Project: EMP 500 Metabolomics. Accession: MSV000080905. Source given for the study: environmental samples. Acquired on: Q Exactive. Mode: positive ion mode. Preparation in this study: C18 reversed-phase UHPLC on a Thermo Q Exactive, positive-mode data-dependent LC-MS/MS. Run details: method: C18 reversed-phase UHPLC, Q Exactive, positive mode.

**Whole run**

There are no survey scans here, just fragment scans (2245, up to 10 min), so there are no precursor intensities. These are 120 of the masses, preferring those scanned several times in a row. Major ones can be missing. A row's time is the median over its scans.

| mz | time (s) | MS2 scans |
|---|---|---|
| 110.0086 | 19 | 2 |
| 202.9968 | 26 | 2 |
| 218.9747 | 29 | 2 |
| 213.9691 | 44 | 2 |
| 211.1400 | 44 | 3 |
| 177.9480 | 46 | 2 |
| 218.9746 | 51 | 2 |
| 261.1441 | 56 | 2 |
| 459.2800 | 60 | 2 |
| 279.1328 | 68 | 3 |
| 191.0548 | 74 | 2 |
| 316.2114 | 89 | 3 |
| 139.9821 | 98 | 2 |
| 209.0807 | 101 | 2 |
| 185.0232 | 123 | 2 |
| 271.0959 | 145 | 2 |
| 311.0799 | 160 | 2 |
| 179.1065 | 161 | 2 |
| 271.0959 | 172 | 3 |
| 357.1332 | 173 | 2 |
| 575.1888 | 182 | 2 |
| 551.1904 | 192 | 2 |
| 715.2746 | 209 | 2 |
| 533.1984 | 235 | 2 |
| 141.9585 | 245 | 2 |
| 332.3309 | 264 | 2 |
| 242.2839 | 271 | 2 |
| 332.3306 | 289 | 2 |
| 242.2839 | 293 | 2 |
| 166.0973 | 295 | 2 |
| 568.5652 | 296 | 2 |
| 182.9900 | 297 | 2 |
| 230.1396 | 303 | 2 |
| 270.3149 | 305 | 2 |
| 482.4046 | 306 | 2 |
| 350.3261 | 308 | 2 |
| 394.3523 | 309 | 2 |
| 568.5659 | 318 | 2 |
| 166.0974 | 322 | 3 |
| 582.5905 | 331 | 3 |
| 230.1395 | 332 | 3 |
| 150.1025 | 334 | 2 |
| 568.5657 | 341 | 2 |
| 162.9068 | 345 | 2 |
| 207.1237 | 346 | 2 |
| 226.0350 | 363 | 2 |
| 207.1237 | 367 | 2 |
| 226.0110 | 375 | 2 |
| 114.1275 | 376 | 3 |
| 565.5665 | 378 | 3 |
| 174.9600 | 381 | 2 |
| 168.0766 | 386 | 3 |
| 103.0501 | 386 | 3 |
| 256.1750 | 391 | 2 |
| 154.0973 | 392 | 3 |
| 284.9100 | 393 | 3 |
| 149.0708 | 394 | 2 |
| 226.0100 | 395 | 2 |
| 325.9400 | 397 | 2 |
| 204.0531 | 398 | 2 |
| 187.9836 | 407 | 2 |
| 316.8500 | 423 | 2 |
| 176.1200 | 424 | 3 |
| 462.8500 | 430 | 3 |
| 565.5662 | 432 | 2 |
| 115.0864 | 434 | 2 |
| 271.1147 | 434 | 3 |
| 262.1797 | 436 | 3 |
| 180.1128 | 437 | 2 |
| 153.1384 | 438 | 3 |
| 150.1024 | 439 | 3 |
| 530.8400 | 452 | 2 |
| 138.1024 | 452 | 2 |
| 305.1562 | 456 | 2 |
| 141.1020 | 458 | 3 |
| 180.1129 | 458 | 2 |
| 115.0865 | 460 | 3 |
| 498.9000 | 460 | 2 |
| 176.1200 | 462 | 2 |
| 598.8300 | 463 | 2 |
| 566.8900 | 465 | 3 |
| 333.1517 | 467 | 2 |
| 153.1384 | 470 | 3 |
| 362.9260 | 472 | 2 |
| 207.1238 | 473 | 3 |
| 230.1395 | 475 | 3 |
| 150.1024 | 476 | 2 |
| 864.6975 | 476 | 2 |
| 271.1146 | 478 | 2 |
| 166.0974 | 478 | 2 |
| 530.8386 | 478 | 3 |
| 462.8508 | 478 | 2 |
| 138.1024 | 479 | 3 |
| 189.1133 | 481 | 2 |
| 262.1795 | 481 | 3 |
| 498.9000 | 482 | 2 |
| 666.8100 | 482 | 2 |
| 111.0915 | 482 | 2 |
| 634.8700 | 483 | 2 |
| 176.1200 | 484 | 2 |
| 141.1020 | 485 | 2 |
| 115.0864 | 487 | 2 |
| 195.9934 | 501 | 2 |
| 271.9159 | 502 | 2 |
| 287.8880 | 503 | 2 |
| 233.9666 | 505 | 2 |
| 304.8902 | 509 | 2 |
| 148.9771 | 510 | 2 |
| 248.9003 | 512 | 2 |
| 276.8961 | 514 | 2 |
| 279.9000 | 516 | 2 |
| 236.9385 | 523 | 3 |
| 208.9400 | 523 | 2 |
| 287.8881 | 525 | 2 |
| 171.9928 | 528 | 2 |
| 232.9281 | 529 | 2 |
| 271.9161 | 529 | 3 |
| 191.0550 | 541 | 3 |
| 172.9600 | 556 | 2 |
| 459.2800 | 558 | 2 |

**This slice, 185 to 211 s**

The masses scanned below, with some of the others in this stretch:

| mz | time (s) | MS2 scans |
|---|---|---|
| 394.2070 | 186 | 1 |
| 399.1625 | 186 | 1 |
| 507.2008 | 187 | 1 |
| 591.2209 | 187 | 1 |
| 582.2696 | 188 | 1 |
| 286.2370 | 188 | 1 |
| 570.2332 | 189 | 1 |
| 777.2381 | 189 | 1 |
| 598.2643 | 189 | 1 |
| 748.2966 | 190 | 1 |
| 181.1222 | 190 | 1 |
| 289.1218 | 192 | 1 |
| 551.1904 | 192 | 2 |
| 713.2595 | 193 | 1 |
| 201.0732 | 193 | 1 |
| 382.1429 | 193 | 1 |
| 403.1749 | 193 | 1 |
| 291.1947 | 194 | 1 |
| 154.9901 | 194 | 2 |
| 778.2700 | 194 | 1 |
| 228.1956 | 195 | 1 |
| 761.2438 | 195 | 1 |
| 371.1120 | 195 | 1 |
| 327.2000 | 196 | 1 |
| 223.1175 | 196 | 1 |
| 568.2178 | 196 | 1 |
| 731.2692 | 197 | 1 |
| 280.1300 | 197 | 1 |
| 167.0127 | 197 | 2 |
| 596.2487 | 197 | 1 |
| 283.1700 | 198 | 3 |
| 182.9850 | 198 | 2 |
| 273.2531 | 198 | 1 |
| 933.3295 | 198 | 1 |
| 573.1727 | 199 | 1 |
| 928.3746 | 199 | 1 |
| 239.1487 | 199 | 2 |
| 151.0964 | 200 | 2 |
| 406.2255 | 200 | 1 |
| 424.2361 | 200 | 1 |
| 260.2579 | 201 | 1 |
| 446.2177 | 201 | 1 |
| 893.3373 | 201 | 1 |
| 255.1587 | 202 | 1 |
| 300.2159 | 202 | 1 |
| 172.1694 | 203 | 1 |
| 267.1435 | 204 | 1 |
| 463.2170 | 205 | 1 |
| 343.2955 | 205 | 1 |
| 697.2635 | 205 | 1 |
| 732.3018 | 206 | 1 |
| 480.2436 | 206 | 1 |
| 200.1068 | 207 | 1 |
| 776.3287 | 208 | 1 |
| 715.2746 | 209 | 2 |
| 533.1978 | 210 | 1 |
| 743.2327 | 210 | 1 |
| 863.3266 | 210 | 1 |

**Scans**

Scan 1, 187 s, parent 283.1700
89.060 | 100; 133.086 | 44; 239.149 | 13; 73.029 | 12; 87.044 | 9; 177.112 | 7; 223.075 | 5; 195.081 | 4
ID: By mass alone: 89.060 C4H9O2+, 87.044 C4H7O2+, 73.029 C3H5O2+. Often a marker: 89.060 (polyethylene glycol unit); isomers are possible.

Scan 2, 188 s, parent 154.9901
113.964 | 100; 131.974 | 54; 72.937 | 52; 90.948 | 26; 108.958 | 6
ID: Reads as inorganic or metal-containing ion.

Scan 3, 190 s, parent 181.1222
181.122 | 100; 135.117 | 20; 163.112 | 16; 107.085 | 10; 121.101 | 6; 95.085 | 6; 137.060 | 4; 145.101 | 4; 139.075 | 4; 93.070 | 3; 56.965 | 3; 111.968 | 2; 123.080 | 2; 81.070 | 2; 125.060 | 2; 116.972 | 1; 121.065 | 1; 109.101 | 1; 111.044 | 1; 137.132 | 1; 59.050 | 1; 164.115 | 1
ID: Neutral formula C11H16O2 ([M+H]+); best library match Dihydroactinidiolide, SMILES CC1(C)CCCC2(C)OC(=O)C=C12.
Peaks: 59.050 = C3H7O+; 81.070 = C6H9+; 93.070 = C7H9+; 95.085 = C7H11+; 107.085 = C8H11+; 109.101 = C8H13+; 111.044 = C6H7O2+; 121.065 = C8H9O+; 121.101 = C9H13+; 123.080 = C8H11O+; 125.060 = C7H9O2+; 135.117 = C10H15+; 137.132 = C10H17+; 139.075 = C8H11O2+; 145.101 = C11H13+; 163.112 = C11H15O+; 181.122 = precursor

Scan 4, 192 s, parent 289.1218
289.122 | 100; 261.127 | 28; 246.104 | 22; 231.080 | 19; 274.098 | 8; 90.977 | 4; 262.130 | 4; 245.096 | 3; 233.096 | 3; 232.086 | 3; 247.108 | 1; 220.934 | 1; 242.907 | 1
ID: Composition C20H17O2+; not identified further.
Peaks: 231.080 = C17H11O+; 233.096 = C17H13O+; 245.096 = C18H13O+; 246.104 = C18H14O+•; 261.127 = C19H17O+; 274.098 = C19H14O2+•; 289.122 = precursor

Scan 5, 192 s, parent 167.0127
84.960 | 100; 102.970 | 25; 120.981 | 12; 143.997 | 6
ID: Reads as inorganic or metal-containing ion.

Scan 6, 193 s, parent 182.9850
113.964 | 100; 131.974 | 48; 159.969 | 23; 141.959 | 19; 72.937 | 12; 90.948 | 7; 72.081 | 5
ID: Reads as inorganic or metal-containing ion.

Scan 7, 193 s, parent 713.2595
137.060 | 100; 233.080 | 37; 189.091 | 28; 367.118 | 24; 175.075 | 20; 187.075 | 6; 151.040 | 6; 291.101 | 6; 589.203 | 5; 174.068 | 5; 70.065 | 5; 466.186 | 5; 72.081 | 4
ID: Ion formula probably C40H41O12+. Another ion of the same compound would help confirm this.
Peaks: 137.060 = C8H9O2+; 151.040 = C8H7O3+; 175.075 = C11H11O2+; 187.075 = C12H11O2+; 189.091 = C12H13O2+; 233.080 = C13H13O4+; 291.101 = C19H15O3+; 367.118 = C21H19O6+

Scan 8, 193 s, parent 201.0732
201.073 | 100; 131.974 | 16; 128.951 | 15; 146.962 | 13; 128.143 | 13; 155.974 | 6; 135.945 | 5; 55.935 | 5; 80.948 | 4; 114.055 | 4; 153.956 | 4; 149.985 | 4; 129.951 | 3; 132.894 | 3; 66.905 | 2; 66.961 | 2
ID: Reads as inorganic or metal-containing ion.

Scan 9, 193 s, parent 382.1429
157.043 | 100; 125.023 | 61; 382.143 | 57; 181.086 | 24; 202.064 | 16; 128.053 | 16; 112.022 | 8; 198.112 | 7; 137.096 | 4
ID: Tentatively CCCC(NC(=O)C1(C)CSC(C(C)=NO)=N1)c1cc(OC)cc(=O)o1 or a related isomer (C17H23N3O5S, [M+H]+).
Peaks: 112.022 = C5H6NS+; 125.023 = C6H5O3+; 128.053 = C6H10NS+; 137.096 = C9H13O+; 157.043 = C6H9N2OS+; 181.086 = C10H13O3+; 198.112 = C10H16NO3+; 382.143 = precursor
Structure candidates for C17H23N3O5S [M+H]+, most likely first: 37% CCCC(NC(=O)C1(C)CSC(C(C)=NO)=N1)c1cc(OC)cc(=O)o1; 3% CCCC(NC(=O)C1CSC(C(C)=NOC)=N1)c1cc(OC)cc(=O)o1; 60% other

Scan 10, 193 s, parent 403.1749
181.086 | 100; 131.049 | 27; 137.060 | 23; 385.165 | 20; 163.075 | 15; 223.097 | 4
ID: Ion C22H27O7+, likely [M+H]+ of C22H26O7; structure open.
Peaks: 131.049 = C9H7O+; 137.060 = C8H9O2+; 163.075 = C10H11O2+; 181.086 = C10H13O3+; 223.097 = C12H15O4+; 385.165 = C22H25O6+
Structure candidates for C22H26O7 [M+H]+, most likely first: 48% Hernanol, COc1cc(CC2COC(=O)C2Cc2cc(OC)c(OC)c(OC)c2)ccc1O; 52% other

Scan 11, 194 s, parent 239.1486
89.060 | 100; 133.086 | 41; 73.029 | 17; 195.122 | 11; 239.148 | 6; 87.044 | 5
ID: [M+H]+ of C10H22O6, probably pentaethylene glycol, OCCOCCOCCOCCOCCO.
Peaks: 73.029 = C3H5O2+; 87.044 = C4H7O2+; 89.060 = C4H9O2+ (piece *CCOCCO); 133.086 = C6H13O3+ (piece *CCOCCOCCO); 195.122 = C8H19O5+; 239.148 = precursor
Structure candidates for C10H22O6 [M+H]+, most likely first: 88% pentaethylene glycol, OCCOCCOCCOCCOCCO; 12% other

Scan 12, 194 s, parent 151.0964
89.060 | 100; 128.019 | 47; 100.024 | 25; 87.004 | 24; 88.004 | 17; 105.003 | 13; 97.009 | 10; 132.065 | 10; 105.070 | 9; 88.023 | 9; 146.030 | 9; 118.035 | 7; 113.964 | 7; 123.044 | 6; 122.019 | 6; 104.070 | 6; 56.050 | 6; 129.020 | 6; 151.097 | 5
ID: Tentatively Triethylene glycol, OCCOCCOCCO (C6H14O4, [M+H]+). Much of the strong signal is not assigned to this ion.

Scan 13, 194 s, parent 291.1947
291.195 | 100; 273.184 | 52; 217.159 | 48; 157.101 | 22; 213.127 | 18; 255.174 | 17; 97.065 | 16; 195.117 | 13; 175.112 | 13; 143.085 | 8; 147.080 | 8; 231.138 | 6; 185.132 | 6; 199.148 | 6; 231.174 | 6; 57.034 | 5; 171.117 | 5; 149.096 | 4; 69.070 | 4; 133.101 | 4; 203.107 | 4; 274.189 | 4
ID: Composition C18H27O3+; not identified further.
Peaks: 57.034 = C3H5O+; 69.070 = C5H9+; 97.065 = C6H9O+; 133.101 = C10H13+; 143.085 = C11H11+; 147.080 = C10H11O+; 149.096 = C10H13O+; 157.101 = C12H13+; 171.117 = C13H15+; 175.112 = C12H15O+; 185.132 = C14H17+; 195.117 = C15H15+; 199.148 = C15H19+; 203.107 = C13H15O2+; 213.127 = C15H17O+; 217.159 = C15H21O+; 231.138 = C15H19O2+; 231.174 = C16H23O+; 255.174 = C18H23O+; 273.184 = C18H25O2+; 291.195 = precursor

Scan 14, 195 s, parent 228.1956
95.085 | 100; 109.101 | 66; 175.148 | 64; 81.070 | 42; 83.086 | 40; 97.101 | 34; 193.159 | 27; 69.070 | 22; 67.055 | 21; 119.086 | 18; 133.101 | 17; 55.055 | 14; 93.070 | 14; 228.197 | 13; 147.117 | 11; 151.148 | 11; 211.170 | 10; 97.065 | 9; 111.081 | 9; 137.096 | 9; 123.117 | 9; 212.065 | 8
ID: Composition C13H26NO2+; not identified further. Class: Fatty Acyls.
Peaks: 55.055 = C4H7+; 67.055 = C5H7+; 69.070 = C5H9+; 81.070 = C6H9+; 83.086 = C6H11+; 93.070 = C7H9+; 95.085 = C7H11+; 97.065 = C6H9O+; 97.101 = C7H13+; 109.101 = C8H13+; 111.081 = C7H11O+; 119.086 = C9H11+; 123.117 = C9H15+; 133.101 = C10H13+; 147.117 = C11H15+; 151.148 = C11H19+; 175.148 = C13H19+; 193.159 = C13H21O+; 211.170 = C13H23O2+; 228.197 = precursor

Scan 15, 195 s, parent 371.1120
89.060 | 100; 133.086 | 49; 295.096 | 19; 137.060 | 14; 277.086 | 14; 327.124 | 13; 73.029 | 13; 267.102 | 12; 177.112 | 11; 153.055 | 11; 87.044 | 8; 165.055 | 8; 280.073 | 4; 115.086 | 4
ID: Ion formula probably C20H19O7+. Another ion of the same compound would help confirm this.
Peaks: 73.029 = C3H5O2+; 87.044 = C4H7O2+; 89.060 = C4H9O2+; 137.060 = C8H9O2+; 153.055 = C8H9O3+; 165.055 = C9H9O3+; 267.102 = C17H15O3+; 277.086 = C18H13O3+; 295.096 = C18H15O4+; 327.124 = C19H19O5+

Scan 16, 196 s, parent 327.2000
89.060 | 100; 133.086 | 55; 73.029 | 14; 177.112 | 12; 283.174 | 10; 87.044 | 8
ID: [M+H]+ of C14H30O8, probably heptaethylene glycol, OCCOCCOCCOCCOCCOCCOCCO.
Peaks: 73.029 = C3H5O2+; 87.044 = C4H7O2+; 89.060 = C4H9O2+ (piece *CCOCCO); 133.086 = C6H13O3+ (piece *CCOCCOCCO); 177.112 = C8H17O4+ (piece *CCOCCOCCOCCO); 283.174 = C12H27O7+
Structure candidates for C14H30O8 [M+H]+, most likely first: 74% heptaethylene glycol, OCCOCCOCCOCCOCCOCCOCCO; 26% other

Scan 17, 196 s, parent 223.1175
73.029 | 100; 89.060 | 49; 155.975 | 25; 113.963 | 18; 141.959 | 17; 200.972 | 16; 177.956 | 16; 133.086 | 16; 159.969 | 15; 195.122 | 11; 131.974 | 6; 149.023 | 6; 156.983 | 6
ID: Tentatively 2-[2-[2-(2-hydroxyethoxy)ethoxy]ethoxy]ethyl formate, O=COCCOCCOCCOCCO (C9H18O6, [M+H]+). Class: Carboxylic acids and derivatives.
Peaks: 73.029 = C3H5O2+; 89.060 = C4H9O2+; 133.086 = C6H13O3+; 195.122 = C8H19O5+
Structure candidates for C9H18O6 [M+H]+, most likely first: 51% 2-[2-[2-(2-hydroxyethoxy)ethoxy]ethoxy]ethyl formate, O=COCCOCCOCCOCCO; 49% other

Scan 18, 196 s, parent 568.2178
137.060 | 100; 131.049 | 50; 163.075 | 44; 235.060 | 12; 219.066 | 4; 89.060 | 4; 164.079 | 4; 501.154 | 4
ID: Ion formula probably C30H34NO10+. Another ion of the same compound would help confirm this.
Peaks: 89.060 = C4H9O2+; 131.049 = C9H7O+; 137.060 = C8H9O2+; 163.075 = C10H11O2+; 219.066 = C12H11O4+; 235.060 = C12H11O5+; 501.154 = C29H25O8+

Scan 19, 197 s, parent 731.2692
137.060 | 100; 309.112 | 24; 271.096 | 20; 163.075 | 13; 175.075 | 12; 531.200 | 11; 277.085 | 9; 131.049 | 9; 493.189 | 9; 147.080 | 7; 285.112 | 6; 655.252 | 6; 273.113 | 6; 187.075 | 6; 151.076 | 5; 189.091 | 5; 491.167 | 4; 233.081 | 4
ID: Ion C40H43O13+, likely [M+H]+ of C40H42O13; structure open.
Peaks: 131.049 = C9H7O+; 137.060 = C8H9O2+; 147.080 = C10H11O+; 151.076 = C9H11O2+; 163.075 = C10H11O2+; 175.075 = C11H11O2+; 187.075 = C12H11O2+; 189.091 = C12H13O2+; 233.081 = C13H13O4+; 271.096 = C16H15O4+; 273.113 = C16H17O4+; 277.085 = C18H13O3+; 285.112 = C17H17O4+; 309.112 = C19H17O4+; 493.189 = C21H33O13+; 531.200 = C31H31O8+; 655.252 = C38H39O10+

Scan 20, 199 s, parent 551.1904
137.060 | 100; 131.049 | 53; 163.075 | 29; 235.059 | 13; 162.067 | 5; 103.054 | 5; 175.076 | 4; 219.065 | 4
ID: Composition C30H31O10+; not identified further.
Peaks: 103.054 = C8H7+; 131.049 = C9H7O+; 137.060 = C8H9O2+; 163.075 = C10H11O2+; 175.076 = C11H11O2+; 219.065 = C12H11O4+; 235.059 = C12H11O5+

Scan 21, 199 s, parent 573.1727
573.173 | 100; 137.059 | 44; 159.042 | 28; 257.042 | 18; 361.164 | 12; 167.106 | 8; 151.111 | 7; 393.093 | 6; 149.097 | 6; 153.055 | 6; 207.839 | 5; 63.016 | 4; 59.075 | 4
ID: Composition C30H30NaO10+; not identified further. Another ion of the same compound would help confirm this.
Peaks: 137.059 = C8H9O2+; 149.097 = C10H13O+; 151.111 = C10H15O+; 153.055 = C8H9O3+; 159.042 = C8H8NaO2+; 167.106 = C10H15O2+; 257.042 = C12H10NaO5+; 393.093 = C20H18NaO7+; 573.173 = precursor

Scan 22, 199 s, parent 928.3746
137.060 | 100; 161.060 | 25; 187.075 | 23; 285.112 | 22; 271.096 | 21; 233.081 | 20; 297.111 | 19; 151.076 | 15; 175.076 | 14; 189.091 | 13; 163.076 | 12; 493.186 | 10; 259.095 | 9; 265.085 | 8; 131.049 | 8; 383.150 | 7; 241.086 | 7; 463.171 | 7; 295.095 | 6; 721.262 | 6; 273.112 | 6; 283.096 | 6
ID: Ion formula probably C50H58NO16+.
Peaks: 131.049 = C9H7O+; 137.060 = C8H9O2+; 151.076 = C9H11O2+; 161.060 = C10H9O2+; 163.076 = C10H11O2+; 175.076 = C11H11O2+; 187.075 = C12H11O2+; 189.091 = C12H13O2+; 233.081 = C13H13O4+; 241.086 = C15H13O3+; 259.095 = C15H15O4+; 265.085 = C17H13O3+; 271.096 = C16H15O4+; 273.112 = C16H17O4+; 283.096 = C17H15O4+; 285.112 = C17H17O4+; 295.095 = C18H15O4+; 297.111 = C18H17O4+; 383.150 = C22H23O6+; 463.171 = C34H23O2+; 493.186 = C28H29O8+; 721.262 = C42H41O11+

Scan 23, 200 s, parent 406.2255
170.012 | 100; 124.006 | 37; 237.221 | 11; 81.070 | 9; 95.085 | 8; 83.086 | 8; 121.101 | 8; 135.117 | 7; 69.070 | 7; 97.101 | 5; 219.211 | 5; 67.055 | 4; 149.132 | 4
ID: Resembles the [M+H]+ spectrum of FA 16:1 amide of alanine (m/z 326.2690); the precursor differs by +O3S. (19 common, 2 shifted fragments) Ion C19H36NO6S+, neutral C19H35NO6S. The formula is firmer than the structure.
Peaks: 81.070 = C6H9+; 83.086 = C6H11+; 95.085 = C7H11+; 97.101 = C7H13+; 121.101 = C9H13+; 135.117 = C10H15+; 149.132 = C11H17+; 170.012 = C3H8NO5S+; 219.211 = C16H27+; 237.221 = C16H29O+

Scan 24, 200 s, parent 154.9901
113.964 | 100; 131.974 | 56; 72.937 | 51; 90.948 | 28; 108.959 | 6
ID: Reads as inorganic or metal-containing ion.

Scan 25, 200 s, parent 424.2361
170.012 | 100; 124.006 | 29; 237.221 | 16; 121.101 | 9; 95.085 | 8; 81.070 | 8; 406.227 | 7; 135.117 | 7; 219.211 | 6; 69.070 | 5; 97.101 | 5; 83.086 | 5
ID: By mass alone: 135.117 C10H15+, 121.101 C9H13+, 97.101 C7H13+, 95.085 C7H11+, 81.070 C6H9+, 69.070 C5H9+. Tentative formulas, best first: C19H38NO7S+, score 0.44.

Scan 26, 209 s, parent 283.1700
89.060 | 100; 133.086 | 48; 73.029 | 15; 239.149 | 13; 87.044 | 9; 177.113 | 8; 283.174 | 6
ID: By mass alone: 89.060 C4H9O2+, 87.044 C4H7O2+, 73.029 C3H5O2+. Often a marker: 89.060 (polyethylene glycol unit); isomers are possible.

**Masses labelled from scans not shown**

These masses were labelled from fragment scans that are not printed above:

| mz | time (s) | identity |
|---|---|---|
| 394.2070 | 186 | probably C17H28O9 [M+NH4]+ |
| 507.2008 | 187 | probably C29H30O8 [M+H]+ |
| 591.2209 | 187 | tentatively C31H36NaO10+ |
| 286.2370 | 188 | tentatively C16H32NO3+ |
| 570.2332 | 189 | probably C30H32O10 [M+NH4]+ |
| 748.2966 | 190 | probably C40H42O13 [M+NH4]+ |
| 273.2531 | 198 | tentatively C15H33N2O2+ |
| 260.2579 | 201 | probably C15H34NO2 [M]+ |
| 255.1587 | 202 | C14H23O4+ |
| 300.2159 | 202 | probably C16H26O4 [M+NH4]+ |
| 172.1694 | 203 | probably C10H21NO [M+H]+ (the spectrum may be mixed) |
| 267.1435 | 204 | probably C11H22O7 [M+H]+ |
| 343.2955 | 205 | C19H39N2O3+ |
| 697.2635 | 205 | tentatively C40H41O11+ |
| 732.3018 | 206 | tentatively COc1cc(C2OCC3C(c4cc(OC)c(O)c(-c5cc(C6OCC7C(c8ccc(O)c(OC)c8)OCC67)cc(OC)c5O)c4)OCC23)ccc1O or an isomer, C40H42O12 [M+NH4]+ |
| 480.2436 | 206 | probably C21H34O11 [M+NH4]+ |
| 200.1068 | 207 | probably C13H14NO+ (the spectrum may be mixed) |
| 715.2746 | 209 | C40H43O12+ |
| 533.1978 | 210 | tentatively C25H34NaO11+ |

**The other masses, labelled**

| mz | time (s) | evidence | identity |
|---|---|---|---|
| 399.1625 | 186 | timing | probably [M+Na]+ of the molecule that gives 394.2070 (C17H28O9) |
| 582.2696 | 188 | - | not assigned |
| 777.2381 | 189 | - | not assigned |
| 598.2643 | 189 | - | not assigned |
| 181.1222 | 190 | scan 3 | putatively Dihydroactinidiolide, C11H16O2 [M+H]+ |
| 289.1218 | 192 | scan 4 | C20H17O2+ |
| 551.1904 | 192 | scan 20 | C30H31O10+ |
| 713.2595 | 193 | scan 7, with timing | probably [M+H-H2O]+ of the molecule that gives 731.2692 (C40H42O13) |
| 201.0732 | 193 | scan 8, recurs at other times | probably an inorganic or metal-containing ion (perhaps background, or a peak's tail) |
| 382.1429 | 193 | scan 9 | tentatively CCCC(NC(=O)C1(C)CSC(C(C)=NO)=N1)c1cc(OC)cc(=O)o1 or an isomer, C17H23N3O5S [M+H]+ |
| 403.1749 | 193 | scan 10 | probably C22H26O7 [M+H]+ |
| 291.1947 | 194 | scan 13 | C18H27O3+ |
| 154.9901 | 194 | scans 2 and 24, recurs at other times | probably an inorganic or metal-containing ion (perhaps background, or a peak's tail) |
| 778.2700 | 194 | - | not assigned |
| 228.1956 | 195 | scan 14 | C13H26NO2+ |
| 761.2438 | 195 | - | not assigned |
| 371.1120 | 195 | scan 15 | tentatively C20H19O7+ |
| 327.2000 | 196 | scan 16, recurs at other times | likely heptaethylene glycol, C14H30O8 [M+H]+, usually a lab contaminant (perhaps background, or a peak's tail) |
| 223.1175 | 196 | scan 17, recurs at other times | tentatively 2-[2-[2-(2-hydroxyethoxy)ethoxy]ethoxy]ethyl formate, C9H18O6 [M+H]+, usually a lab contaminant (perhaps background, or a peak's tail) |
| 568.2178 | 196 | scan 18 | tentatively C30H34NO10+ |
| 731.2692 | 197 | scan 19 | probably C40H42O13 [M+H]+ |
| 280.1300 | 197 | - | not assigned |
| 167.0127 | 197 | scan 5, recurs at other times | probably an inorganic or metal-containing ion (perhaps background, or a peak's tail) |
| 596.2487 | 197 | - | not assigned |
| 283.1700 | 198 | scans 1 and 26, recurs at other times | not assigned (perhaps background, or a peak's tail) |
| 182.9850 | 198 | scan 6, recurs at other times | probably an inorganic or metal-containing ion (perhaps background, or a peak's tail) |
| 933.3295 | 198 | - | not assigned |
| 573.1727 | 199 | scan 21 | probably C30H30NaO10+ |
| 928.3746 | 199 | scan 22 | tentatively C50H58NO16+ |
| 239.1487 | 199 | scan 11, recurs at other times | likely pentaethylene glycol, C10H22O6 [M+H]+, usually a lab contaminant (perhaps background, or a peak's tail) |
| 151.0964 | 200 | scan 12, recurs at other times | tentatively Triethylene glycol, C6H14O4 [M+H]+ (the spectrum may be mixed), usually a lab contaminant (perhaps background, or a peak's tail) |
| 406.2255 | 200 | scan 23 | probably C19H35NO6S [M+H]+ |
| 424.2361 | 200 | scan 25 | not assigned |
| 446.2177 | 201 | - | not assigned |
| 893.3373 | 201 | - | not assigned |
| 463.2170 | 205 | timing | probably [M+H]+ of the molecule that gives 480.2436 (C21H34O11) |
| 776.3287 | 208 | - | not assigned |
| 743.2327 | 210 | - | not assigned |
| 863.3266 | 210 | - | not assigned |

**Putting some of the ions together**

- At 186 s, 2 masses probably come from one molecule, C17H28O9: 394.2070 [M+NH4]+ and 399.1625 [M+Na]+.
- At 197 s, 2 masses probably come from one molecule, C40H42O13: 731.2692 [M+H]+ and 713.2595 [M+H-H2O]+.
- At 206 s, 2 masses probably come from one molecule, C21H34O11: 480.2436 [M+NH4]+ and 463.2170 [M+H]+.